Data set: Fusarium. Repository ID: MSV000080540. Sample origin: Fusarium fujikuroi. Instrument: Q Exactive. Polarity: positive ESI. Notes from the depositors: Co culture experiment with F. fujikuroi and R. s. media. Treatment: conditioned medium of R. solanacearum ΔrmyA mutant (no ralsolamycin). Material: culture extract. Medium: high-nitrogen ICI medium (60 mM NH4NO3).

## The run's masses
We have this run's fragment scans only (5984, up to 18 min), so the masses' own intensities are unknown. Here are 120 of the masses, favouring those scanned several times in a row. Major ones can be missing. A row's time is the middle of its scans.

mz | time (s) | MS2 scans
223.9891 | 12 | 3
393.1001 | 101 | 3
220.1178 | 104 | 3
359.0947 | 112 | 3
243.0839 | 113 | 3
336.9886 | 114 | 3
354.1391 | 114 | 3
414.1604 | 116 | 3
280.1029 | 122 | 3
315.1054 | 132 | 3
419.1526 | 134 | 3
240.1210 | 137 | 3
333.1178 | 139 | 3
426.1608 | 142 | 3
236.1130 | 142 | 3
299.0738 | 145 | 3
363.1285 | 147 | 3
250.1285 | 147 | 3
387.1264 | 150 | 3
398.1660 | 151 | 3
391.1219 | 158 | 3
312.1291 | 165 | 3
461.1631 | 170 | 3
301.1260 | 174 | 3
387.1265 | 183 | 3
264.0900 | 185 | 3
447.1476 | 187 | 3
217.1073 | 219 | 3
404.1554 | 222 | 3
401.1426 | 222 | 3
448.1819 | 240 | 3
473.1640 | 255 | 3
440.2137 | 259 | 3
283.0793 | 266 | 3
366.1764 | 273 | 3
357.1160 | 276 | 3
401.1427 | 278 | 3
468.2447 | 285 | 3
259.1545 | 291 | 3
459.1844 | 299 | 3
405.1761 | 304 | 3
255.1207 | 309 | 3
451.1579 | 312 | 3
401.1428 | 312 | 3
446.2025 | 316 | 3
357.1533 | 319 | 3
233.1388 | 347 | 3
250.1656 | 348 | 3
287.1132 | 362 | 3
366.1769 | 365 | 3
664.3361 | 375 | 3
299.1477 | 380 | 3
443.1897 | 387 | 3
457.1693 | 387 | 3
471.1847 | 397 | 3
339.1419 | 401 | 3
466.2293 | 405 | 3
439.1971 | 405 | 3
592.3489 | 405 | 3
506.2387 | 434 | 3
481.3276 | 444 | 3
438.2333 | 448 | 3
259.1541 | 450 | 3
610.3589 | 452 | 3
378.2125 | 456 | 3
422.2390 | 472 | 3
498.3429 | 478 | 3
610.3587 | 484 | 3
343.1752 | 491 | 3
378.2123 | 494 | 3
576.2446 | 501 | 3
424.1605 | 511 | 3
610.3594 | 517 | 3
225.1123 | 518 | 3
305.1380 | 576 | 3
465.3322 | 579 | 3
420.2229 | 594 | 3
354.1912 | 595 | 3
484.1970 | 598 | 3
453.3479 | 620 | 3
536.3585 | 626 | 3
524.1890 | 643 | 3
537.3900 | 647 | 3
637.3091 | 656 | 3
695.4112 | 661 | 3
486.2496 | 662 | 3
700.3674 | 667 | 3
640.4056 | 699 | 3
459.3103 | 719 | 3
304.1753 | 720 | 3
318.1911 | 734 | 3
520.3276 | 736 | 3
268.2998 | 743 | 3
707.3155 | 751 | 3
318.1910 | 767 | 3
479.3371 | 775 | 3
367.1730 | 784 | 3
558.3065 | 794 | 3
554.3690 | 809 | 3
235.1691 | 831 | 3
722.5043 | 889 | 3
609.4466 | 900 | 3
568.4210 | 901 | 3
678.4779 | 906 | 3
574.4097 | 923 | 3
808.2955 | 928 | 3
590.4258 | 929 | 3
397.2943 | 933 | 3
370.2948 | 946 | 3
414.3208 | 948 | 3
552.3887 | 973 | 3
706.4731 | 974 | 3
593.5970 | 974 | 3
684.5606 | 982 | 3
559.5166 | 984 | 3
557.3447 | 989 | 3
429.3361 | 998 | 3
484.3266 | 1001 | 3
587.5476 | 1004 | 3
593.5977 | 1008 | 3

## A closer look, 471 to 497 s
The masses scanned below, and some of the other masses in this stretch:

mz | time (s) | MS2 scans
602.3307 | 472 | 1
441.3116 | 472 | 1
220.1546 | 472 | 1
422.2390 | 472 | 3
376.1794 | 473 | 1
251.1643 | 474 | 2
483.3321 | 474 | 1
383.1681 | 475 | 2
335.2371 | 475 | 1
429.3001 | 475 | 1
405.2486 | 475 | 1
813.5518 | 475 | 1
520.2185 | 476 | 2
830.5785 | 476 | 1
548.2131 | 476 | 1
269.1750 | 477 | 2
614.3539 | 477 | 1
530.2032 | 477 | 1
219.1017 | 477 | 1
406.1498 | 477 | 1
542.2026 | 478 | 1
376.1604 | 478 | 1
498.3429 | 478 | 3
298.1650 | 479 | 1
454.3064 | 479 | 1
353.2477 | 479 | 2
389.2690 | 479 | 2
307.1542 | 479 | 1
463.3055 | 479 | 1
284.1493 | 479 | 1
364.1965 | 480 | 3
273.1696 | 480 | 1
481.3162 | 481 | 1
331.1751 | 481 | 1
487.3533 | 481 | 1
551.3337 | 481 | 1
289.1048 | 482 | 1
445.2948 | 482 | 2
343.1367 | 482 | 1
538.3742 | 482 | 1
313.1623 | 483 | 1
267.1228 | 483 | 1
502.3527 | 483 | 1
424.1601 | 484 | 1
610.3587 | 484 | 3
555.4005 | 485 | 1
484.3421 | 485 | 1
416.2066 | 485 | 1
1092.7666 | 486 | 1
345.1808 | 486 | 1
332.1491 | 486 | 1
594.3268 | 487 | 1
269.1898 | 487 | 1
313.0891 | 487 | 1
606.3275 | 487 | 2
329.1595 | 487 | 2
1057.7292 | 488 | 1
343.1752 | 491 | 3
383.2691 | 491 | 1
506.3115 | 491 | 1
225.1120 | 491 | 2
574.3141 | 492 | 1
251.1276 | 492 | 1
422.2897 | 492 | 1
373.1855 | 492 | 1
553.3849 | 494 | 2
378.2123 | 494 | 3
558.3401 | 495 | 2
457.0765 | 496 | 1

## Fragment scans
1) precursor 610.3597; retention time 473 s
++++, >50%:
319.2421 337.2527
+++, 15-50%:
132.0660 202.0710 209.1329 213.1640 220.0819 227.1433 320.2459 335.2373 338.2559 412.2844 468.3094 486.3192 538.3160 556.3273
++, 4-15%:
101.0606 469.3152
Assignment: Low-mass fragments fit 132.0660 C5H10NO3+, 101.0606 C5H9O2+. Candidate ion formulas, none certain: C32H52NO10+ 0.18. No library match.

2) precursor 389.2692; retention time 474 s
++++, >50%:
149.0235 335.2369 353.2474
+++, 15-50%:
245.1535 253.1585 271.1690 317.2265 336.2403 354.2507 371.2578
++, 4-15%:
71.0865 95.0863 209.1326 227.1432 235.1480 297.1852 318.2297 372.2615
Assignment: Ion formula C24H37O4+; adduct and structure open. Class: Steroids and steroid derivatives.
Peak formulas, by exact mass:
  71.0865 C5H11+
  95.0863 C7H11+
  149.0235 C8H5O3+
  209.1326 C16H17+
  227.1432 C16H19O+
  245.1535 C16H21O2+
  271.1690 C18H23O2+
  317.2265 C24H29+
  335.2369 C24H31O+ loss of 3 H2O
  353.2474 C24H33O2+ loss of 2 H2O
  371.2578 C24H35O3+ loss of H2O

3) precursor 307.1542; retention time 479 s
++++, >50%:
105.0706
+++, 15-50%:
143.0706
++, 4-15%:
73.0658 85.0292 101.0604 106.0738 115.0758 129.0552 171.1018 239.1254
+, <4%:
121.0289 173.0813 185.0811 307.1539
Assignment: Best ion formula, uncertain: C17H23O5+.
Peak formulas, by exact mass:
  73.0658 C4H9O+
  85.0292 C4H5O2+
  101.0604 C5H9O2+
  105.0706 C8H9+
  115.0758 C6H11O2+
  129.0552 C6H9O3+
  171.1018 C9H15O3+
  307.1539 precursor

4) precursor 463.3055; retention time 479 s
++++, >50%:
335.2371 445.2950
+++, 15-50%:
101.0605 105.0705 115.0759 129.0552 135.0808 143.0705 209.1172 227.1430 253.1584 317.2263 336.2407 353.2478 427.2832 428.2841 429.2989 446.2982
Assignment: Ion formula C27H43O6+; adduct and structure open.
Peak formulas, by exact mass:
  101.0605 C5H9O2+
  105.0705 C8H9+
  115.0759 C6H11O2+
  129.0552 C6H9O3+
  135.0808 C9H11O+
  209.1172 C12H17O3+
  227.1430 C16H19O+
  253.1584 C18H21O+
  317.2263 C24H29+
  335.2371 C24H31O+
  353.2478 C24H33O2+
  445.2950 C27H41O5+ loss of H2O

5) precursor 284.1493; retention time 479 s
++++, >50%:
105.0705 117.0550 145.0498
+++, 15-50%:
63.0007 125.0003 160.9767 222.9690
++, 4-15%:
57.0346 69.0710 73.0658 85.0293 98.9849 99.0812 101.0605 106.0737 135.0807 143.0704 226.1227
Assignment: Likely formula C14H18O5 ([M+NH4]+, ion C14H22NO5+).
Peak formulas, by exact mass:
  57.0346 C3H5O+
  69.0710 C5H9+
  73.0658 C4H9O+
  85.0293 C4H5O2+
  99.0812 C6H11O+
  101.0605 C5H9O2+
  105.0705 C8H9+
  117.0550 C5H9O3+
  135.0807 C9H11O+
  145.0498 C6H9O4+

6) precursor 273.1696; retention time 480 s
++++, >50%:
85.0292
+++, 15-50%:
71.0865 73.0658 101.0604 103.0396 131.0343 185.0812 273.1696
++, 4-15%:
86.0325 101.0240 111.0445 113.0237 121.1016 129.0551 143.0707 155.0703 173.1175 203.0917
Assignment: Candidate ion formulas, none certain: C14H25O5+ 0.72. Top candidate: [M+H]+ of C14H24O5. Assuming C14H25O5+: assigned product ions: 203.0917 C9H15O5+, 185.0812 C9H13O4+, 173.1175 C9H17O3+, 155.0703 C8H11O3+, 131.0343 C5H7O4+, 129.0551 C6H9O3+, 121.1016 C9H13+, 113.0237 C5H5O3+, 111.0445 C6H7O2+, 103.0396 C4H7O3+, 101.0604 C5H9O2+, 101.0240 C4H5O3+, 85.0292 C4H5O2+, 73.0658 C4H9O+, 71.0865 C5H11+. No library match.

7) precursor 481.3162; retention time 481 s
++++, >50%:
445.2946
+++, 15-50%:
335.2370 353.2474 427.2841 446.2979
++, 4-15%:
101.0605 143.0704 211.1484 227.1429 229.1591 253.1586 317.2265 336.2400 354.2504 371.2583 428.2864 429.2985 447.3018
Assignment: Likely formula C27H44O7 ([M+H]+, ion C27H45O7+).
Peak formulas, by exact mass:
  101.0605 C5H9O2+
  211.1484 C16H19+
  227.1429 C16H19O+
  229.1591 C16H21O+
  253.1586 C18H21O+
  317.2265 C24H29+
  335.2370 C24H31O+
  353.2474 C24H33O2+
  371.2583 C24H35O3+
  427.2841 C27H39O4+ loss of 3 H2O
  445.2946 C27H41O5+ loss of 2 H2O

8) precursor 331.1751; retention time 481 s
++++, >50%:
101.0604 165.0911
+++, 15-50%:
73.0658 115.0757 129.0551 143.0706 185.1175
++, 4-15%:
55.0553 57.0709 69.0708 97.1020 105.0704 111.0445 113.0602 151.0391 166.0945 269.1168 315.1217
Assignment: Best ion formula, uncertain: C16H27O7+. Another ion of the same compound would help confirm this.
Peak formulas, by exact mass:
  55.0553 C4H7+
  57.0709 C4H9+
  69.0708 C5H9+
  73.0658 C4H9O+
  97.1020 C7H13+
  101.0604 C5H9O2+
  105.0704 C8H9+
  111.0445 C6H7O2+
  113.0602 C6H9O2+
  115.0757 C6H11O2+
  129.0551 C6H9O3+
  151.0391 C8H7O3+
  165.0911 C10H13O2+
  185.1175 C10H17O3+

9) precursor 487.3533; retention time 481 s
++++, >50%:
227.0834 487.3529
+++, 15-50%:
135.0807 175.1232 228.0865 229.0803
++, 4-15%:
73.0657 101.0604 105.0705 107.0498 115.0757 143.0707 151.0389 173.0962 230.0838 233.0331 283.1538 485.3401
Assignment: Low-mass fragments fit 105.0705 C8H9+, 101.0604 C5H9O2+, 73.0657 C4H9O+. No formula scored well. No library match.

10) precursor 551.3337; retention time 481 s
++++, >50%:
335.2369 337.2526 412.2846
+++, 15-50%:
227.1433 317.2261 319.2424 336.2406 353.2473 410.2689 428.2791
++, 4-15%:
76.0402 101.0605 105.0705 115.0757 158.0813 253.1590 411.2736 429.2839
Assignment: Low-mass fragments fit 105.0705 C8H9+, 101.0605 C5H9O2+, 76.0402 C2H6NO2+. No formula scored well. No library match.

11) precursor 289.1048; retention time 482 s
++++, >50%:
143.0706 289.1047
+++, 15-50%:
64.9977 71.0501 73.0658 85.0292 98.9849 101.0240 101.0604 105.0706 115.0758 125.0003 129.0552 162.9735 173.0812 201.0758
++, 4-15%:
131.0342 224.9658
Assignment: Comes out with scan 5, and together they fit one molecule, C14H18O5, as [M+NH4]+ there and [M+Na]+ here. So this ion is probably C14H18NaO5+.
Peak formulas, by exact mass:
  71.0501 C4H7O+
  73.0658 C4H9O+
  85.0292 C4H5O2+
  101.0240 C4H5O3+
  101.0604 C5H9O2+
  105.0706 C8H9+
  115.0758 C6H11O2+
  129.0552 C6H9O3+
  131.0342 C5H7O4+
  173.0812 C8H13O4+
  201.0758 C9H13O5+ loss of C5H5Na
  289.1047 precursor

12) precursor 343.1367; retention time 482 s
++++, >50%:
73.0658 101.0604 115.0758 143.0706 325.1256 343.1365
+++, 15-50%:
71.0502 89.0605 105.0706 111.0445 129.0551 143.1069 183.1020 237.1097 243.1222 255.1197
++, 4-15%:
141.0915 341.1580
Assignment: Best ion formula, uncertain: C14H24NaO8+. Another ion of the same compound would help confirm this.
Peak formulas, by exact mass:
  71.0502 C4H7O+
  73.0658 C4H9O+
  89.0605 C4H9O2+
  101.0604 C5H9O2+
  105.0706 C8H9+
  111.0445 C6H7O2+
  115.0758 C6H11O2+
  129.0551 C6H9O3+
  141.0915 C8H13O2+
  143.1069 C8H15O2+
  183.1020 C10H15O3+
  237.1097 C11H18NaO4+
  255.1197 C11H20NaO5+ loss of C3H4O3
  325.1256 C14H22NaO7+ loss of H2O
  343.1365 precursor

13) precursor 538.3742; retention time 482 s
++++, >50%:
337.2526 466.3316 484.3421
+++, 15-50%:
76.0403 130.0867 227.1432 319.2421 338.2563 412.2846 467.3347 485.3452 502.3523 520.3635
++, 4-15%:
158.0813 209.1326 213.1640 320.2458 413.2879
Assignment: Likely formula C30H51NO7 ([M+H]+, ion C30H52NO7+).
Peak formulas, by exact mass:
  76.0403 C2H6NO2+
  130.0867 C6H12NO2+
  158.0813 C7H12NO3+
  209.1326 C16H17+
  213.1640 C16H21+
  227.1432 C16H19O+
  412.2846 C23H40O6+•
  466.3316 C30H44NO3+
  484.3421 C30H46NO4+ loss of 3 H2O
  502.3523 C30H48NO5+ loss of 2 H2O
  520.3635 C30H50NO6+ loss of H2O

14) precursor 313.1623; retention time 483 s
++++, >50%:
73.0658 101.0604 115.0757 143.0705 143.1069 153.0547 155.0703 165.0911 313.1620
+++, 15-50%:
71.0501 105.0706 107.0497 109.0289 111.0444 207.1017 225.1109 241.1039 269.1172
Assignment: Best ion formula, uncertain: C14H26NaO6+. The call may need more than this one scan.
Peak formulas, by exact mass:
  71.0501 C4H7O+
  73.0658 C4H9O+
  101.0604 C5H9O2+
  105.0706 C8H9+
  107.0497 C7H7O+
  109.0289 C6H5O2+
  111.0444 C6H7O2+
  115.0757 C6H11O2+
  143.1069 C8H15O2+
  153.0547 C8H9O3+
  155.0703 C8H11O3+
  165.0911 C10H13O2+
  207.1017 C12H15O3+
  225.1109 C10H18NaO4+ loss of C4H8O2
  313.1620 precursor

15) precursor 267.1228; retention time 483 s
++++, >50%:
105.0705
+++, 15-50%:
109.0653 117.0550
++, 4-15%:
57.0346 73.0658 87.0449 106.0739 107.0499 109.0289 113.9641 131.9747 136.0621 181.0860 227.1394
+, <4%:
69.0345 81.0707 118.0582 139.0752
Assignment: Comes out with scan 5, and the two masses fit one molecule, C14H18O5, as [M+NH4]+ there and [M+H]+ here. That would make the ion C14H19O5+.
Peak formulas, by exact mass:
  57.0346 C3H5O+
  73.0658 C4H9O+
  87.0449 C4H7O2+
  105.0705 C8H9+
  107.0499 C7H7O+
  109.0289 C6H5O2+
  109.0653 C7H9O+
  117.0550 C5H9O3+
  181.0860 C10H13O3+ loss of C4H6O2

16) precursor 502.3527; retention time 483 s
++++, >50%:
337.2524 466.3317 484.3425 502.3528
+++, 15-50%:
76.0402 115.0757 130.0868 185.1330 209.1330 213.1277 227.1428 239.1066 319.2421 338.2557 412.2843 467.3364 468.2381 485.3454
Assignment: Losses from the precursor: H2O to 484.3425, 2 H2O to 466.3317. Low-mass fragments fit 76.0402 C2H6NO2+. No formula scored well. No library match.

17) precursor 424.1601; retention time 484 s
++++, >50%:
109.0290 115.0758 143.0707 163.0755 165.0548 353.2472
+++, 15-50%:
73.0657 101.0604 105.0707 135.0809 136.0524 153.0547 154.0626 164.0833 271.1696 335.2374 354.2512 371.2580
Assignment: Low-mass fragments fit 105.0707 C8H9+, 101.0604 C5H9O2+, 73.0657 C4H9O+. No formula scored well. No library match.

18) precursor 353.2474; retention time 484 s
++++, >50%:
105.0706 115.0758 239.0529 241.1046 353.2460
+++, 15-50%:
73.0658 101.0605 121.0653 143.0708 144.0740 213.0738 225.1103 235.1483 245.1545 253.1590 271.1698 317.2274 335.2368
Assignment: Losses from the precursor: H2O to 335.2368, 2 H2O to 317.2274. Low-mass fragments fit 105.0706 C8H9+, 101.0605 C5H9O2+, 73.0658 C4H9O+. No formula scored well. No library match.

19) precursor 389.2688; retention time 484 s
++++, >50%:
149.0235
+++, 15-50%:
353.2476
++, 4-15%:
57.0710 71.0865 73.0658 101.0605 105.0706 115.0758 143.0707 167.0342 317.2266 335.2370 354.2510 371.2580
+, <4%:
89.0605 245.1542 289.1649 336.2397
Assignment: Ion formula C24H37O4+; adduct and structure open.
Peak formulas, by exact mass:
  57.0710 C4H9+
  71.0865 C5H11+
  73.0658 C4H9O+
  101.0605 C5H9O2+
  105.0706 C8H9+
  115.0758 C6H11O2+
  149.0235 C8H5O3+
  167.0342 C8H7O4+
  317.2266 C24H29+
  335.2370 C24H31O+ loss of 3 H2O
  353.2476 C24H33O2+ loss of 2 H2O
  371.2580 C24H35O3+ loss of H2O

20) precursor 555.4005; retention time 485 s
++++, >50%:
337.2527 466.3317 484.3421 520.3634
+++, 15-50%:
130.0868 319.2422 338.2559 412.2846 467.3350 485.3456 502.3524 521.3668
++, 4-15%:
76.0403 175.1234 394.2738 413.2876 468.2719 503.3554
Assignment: Elutes with scan 13, and together they fit one molecule, C30H51NO7, as [M+H]+ there and [M+NH4]+ here. That would make the ion C30H55N2O7+.
Peak formulas, by exact mass:
  76.0403 C2H6NO2+
  130.0868 C6H12NO2+
  175.1234 C11H15N2+
  412.2846 C23H40O6+•
  466.3317 C30H44NO3+
  484.3421 C30H46NO4+
  502.3524 C30H48NO5+ loss of 2 H2O + NH3
  520.3634 C30H50NO6+ loss of H2O + NH3

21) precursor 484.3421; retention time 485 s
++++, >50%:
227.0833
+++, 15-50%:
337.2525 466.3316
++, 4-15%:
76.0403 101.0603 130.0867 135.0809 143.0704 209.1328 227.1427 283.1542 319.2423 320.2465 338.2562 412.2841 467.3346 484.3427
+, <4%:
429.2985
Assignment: Losses from the precursor: H2O to 466.3316. Low-mass fragments fit 101.0603 C5H9O2+, 76.0403 C2H6NO2+. Candidate ion formulas, none certain: C23H51NO7P+ 0.34. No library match.

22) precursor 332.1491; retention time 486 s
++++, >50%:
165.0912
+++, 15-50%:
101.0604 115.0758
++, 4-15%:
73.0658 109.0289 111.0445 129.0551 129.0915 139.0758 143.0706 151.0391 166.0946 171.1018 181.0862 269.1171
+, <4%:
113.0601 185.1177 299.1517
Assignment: Best ion formula, uncertain: C18H22NO5+.
Peak formulas, by exact mass:
  73.0658 C4H9O+
  101.0604 C5H9O2+
  109.0289 C6H5O2+
  111.0445 C6H7O2+
  115.0758 C6H11O2+
  129.0551 C6H9O3+
  129.0915 C7H13O2+
  139.0758 C8H11O2+
  151.0391 C8H7O3+
  165.0912 C10H13O2+
  171.1018 C9H15O3+
  181.0862 C10H13O3+
  269.1171 C17H17O3+ loss of CH5NO2

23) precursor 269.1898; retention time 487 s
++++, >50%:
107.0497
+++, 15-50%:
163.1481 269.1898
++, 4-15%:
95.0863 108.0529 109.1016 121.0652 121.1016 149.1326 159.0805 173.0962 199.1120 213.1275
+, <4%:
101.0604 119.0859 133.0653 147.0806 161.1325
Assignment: Ion formula C19H25O+; adduct and structure open.
Peak formulas, by exact mass:
  95.0863 C7H11+
  107.0497 C7H7O+
  109.1016 C8H13+
  121.0652 C8H9O+
  121.1016 C9H13+
  149.1326 C11H17+
  159.0805 C11H11O+
  163.1481 C12H19+
  173.0962 C12H13O+ loss of C7H12
  199.1120 C14H15O+ loss of C5H10
  213.1275 C15H17O+ loss of C4H8
  269.1898 precursor

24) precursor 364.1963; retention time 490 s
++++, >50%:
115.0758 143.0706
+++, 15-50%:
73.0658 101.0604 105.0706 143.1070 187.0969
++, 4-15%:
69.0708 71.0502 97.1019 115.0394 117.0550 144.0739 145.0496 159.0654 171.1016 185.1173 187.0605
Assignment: Likely formula C16H26O8 ([M+NH4]+, ion C16H30NO8+).
Peak formulas, by exact mass:
  69.0708 C5H9+
  71.0502 C4H7O+
  73.0658 C4H9O+
  97.1019 C7H13+
  101.0604 C5H9O2+
  105.0706 C8H9+
  115.0394 C5H7O3+
  115.0758 C6H11O2+
  117.0550 C5H9O3+
  143.1070 C8H15O2+
  145.0496 C6H9O4+
  159.0654 C7H11O4+
  171.1016 C9H15O3+
  185.1173 C10H17O3+
  187.0605 C8H11O5+
  187.0969 C9H15O4+

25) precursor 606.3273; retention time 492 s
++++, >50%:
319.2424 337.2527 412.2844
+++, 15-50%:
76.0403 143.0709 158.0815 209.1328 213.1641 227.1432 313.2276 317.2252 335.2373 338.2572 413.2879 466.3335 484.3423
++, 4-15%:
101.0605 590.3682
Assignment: Best ion formula, uncertain: C32H48NO10+.
Peak formulas, by exact mass:
  76.0403 C2H6NO2+
  101.0605 C5H9O2+
  158.0815 C7H12NO3+
  209.1328 C16H17+
  213.1641 C16H21+
  227.1432 C16H19O+
  319.2424 C24H31+
  335.2373 C24H31O+
  337.2527 C24H33O+
  412.2844 C26H38NO3+
  466.3335 C30H44NO3+
  484.3423 C30H46NO4+

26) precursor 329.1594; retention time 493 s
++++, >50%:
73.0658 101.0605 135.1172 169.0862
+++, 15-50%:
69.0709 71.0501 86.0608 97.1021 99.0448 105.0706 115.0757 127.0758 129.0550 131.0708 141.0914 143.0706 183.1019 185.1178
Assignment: Likely formula C16H24O7 ([M+H]+, ion C16H25O7+).
Peak formulas, by exact mass:
  69.0709 C5H9+
  71.0501 C4H7O+
  73.0658 C4H9O+
  97.1021 C7H13+
  99.0448 C5H7O2+
  101.0605 C5H9O2+
  105.0706 C8H9+
  115.0757 C6H11O2+
  127.0758 C7H11O2+
  129.0550 C6H9O3+
  131.0708 C6H11O3+
  135.1172 C10H15+
  141.0914 C8H13O2+
  169.0862 C9H13O3+
  183.1019 C10H15O3+
  185.1178 C10H17O3+

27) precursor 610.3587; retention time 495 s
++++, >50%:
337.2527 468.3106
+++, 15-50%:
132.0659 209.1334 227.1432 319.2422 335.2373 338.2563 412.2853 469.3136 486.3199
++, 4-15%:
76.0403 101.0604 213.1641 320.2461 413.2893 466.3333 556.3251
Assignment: Low-mass fragments fit 132.0659 C5H10NO3+, 101.0604 C5H9O2+, 76.0403 C2H6NO2+. Candidate ion formulas, none certain: C32H52NO10+ 0.29. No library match.

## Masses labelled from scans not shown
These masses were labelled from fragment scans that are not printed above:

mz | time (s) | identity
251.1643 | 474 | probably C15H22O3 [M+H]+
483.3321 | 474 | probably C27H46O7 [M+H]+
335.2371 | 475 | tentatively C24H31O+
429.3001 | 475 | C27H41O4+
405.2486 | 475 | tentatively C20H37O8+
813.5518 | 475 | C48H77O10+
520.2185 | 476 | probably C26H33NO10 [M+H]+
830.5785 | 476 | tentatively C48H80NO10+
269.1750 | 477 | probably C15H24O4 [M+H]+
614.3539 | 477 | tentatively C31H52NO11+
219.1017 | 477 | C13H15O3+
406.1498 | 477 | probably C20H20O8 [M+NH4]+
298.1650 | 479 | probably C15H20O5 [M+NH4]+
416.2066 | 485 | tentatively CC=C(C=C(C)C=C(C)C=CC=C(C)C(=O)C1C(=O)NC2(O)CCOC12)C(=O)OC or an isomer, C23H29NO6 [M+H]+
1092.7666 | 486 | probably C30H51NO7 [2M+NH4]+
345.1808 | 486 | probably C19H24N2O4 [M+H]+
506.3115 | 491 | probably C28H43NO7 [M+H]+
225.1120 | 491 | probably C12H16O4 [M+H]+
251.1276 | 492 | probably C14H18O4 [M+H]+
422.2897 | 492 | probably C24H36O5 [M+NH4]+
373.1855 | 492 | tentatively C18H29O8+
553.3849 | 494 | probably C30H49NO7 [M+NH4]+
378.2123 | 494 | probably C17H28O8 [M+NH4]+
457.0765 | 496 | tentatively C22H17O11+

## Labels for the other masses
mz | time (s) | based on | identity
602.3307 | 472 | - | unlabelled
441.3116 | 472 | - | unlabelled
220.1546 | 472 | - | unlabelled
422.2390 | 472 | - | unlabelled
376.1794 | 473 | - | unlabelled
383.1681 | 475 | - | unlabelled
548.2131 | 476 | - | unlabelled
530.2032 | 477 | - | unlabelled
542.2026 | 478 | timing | probably [M+Na]+ of the molecule that gives 520.2185 (C26H33NO10)
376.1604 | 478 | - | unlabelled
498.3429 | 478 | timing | probably [M+NH4]+ of the molecule that gives 481.3162 (C27H44O7)
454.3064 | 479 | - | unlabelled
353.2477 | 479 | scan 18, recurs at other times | unlabelled (perhaps background, or a peak's tail)
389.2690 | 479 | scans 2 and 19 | C24H37O4+
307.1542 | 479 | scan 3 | tentatively C17H23O5+
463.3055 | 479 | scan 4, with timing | probably [M+H-H2O]+ of the molecule that gives 481.3162 (C27H44O7)
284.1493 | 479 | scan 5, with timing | probably [M+NH4]+ of the molecule that gives 267.1228 (C14H18O5)
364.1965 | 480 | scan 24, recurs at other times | probably C16H26O8 [M+NH4]+ (perhaps background, or a peak's tail)
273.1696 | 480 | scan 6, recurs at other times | unlabelled (perhaps background, or a peak's tail)
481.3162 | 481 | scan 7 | probably C27H44O7 [M+H]+
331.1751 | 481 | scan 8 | tentatively C16H27O7+
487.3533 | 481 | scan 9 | unlabelled
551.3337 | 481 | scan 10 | unlabelled
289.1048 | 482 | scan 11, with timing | probably [M+Na]+ of the molecule that gives 267.1228 (C14H18O5)
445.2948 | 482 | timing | probably [M+H-2H2O]+ of the molecule that gives 481.3162 (C27H44O7)
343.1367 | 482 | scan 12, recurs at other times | tentatively C14H24NaO8+ (perhaps background, or a peak's tail)
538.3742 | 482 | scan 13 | probably C30H51NO7 [M+H]+
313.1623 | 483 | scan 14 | tentatively C14H26NaO6+
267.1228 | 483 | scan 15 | probably C14H18O5 [M+H]+
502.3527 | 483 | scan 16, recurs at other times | unlabelled (perhaps background, or a peak's tail)
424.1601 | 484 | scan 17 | unlabelled
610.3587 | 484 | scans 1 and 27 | unlabelled
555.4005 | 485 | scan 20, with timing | probably [M+NH4]+ of the molecule that gives 538.3742 (C30H51NO7)
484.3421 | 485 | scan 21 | unlabelled
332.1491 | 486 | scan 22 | tentatively C18H22NO5+
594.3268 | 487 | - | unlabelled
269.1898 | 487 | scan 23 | C19H25O+
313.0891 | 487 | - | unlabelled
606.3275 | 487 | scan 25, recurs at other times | tentatively C32H48NO10+ (perhaps background, or a peak's tail)
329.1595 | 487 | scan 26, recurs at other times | probably C16H24O7 [M+H]+ (perhaps background, or a peak's tail)
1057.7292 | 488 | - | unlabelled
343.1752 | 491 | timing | probably [M+H-H2O]+ of the molecule that gives 378.2123 (C17H28O8)
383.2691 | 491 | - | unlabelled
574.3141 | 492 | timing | probably [M+K]+ of the molecule that gives 553.3849 (C30H49NO7)
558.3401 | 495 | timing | probably [M+Na]+ of the molecule that gives 553.3849 (C30H49NO7)

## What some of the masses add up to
- At 476 s, 2 masses probably come from one molecule, C26H33NO10: 520.2185 [M+H]+ and 542.2026 [M+Na]+.
- At 481 s, 4 masses probably come from one molecule, C27H44O7: 481.3162 [M+H]+, 498.3429 [M+NH4]+, 463.3055 [M+H-H2O]+ and 445.2948 [M+H-2H2O]+.
- At 482 s, 2 masses probably come from one molecule, C30H51NO7: 538.3742 [M+H]+ and 555.4005 [M+NH4]+.
- At 483 s, 3 masses probably come from one molecule, C14H18O5: 267.1228 [M+H]+, 289.1048 [M+Na]+ and 284.1493 [M+NH4]+.
- At 494 s, 3 masses probably come from one molecule, C30H49NO7: 553.3849 [M+NH4]+, 558.3401 [M+Na]+ and 574.3141 [M+K]+.
- At 494 s, 2 masses probably come from one molecule, C17H28O8: 378.2123 [M+NH4]+ and 343.1752 [M+H-H2O]+.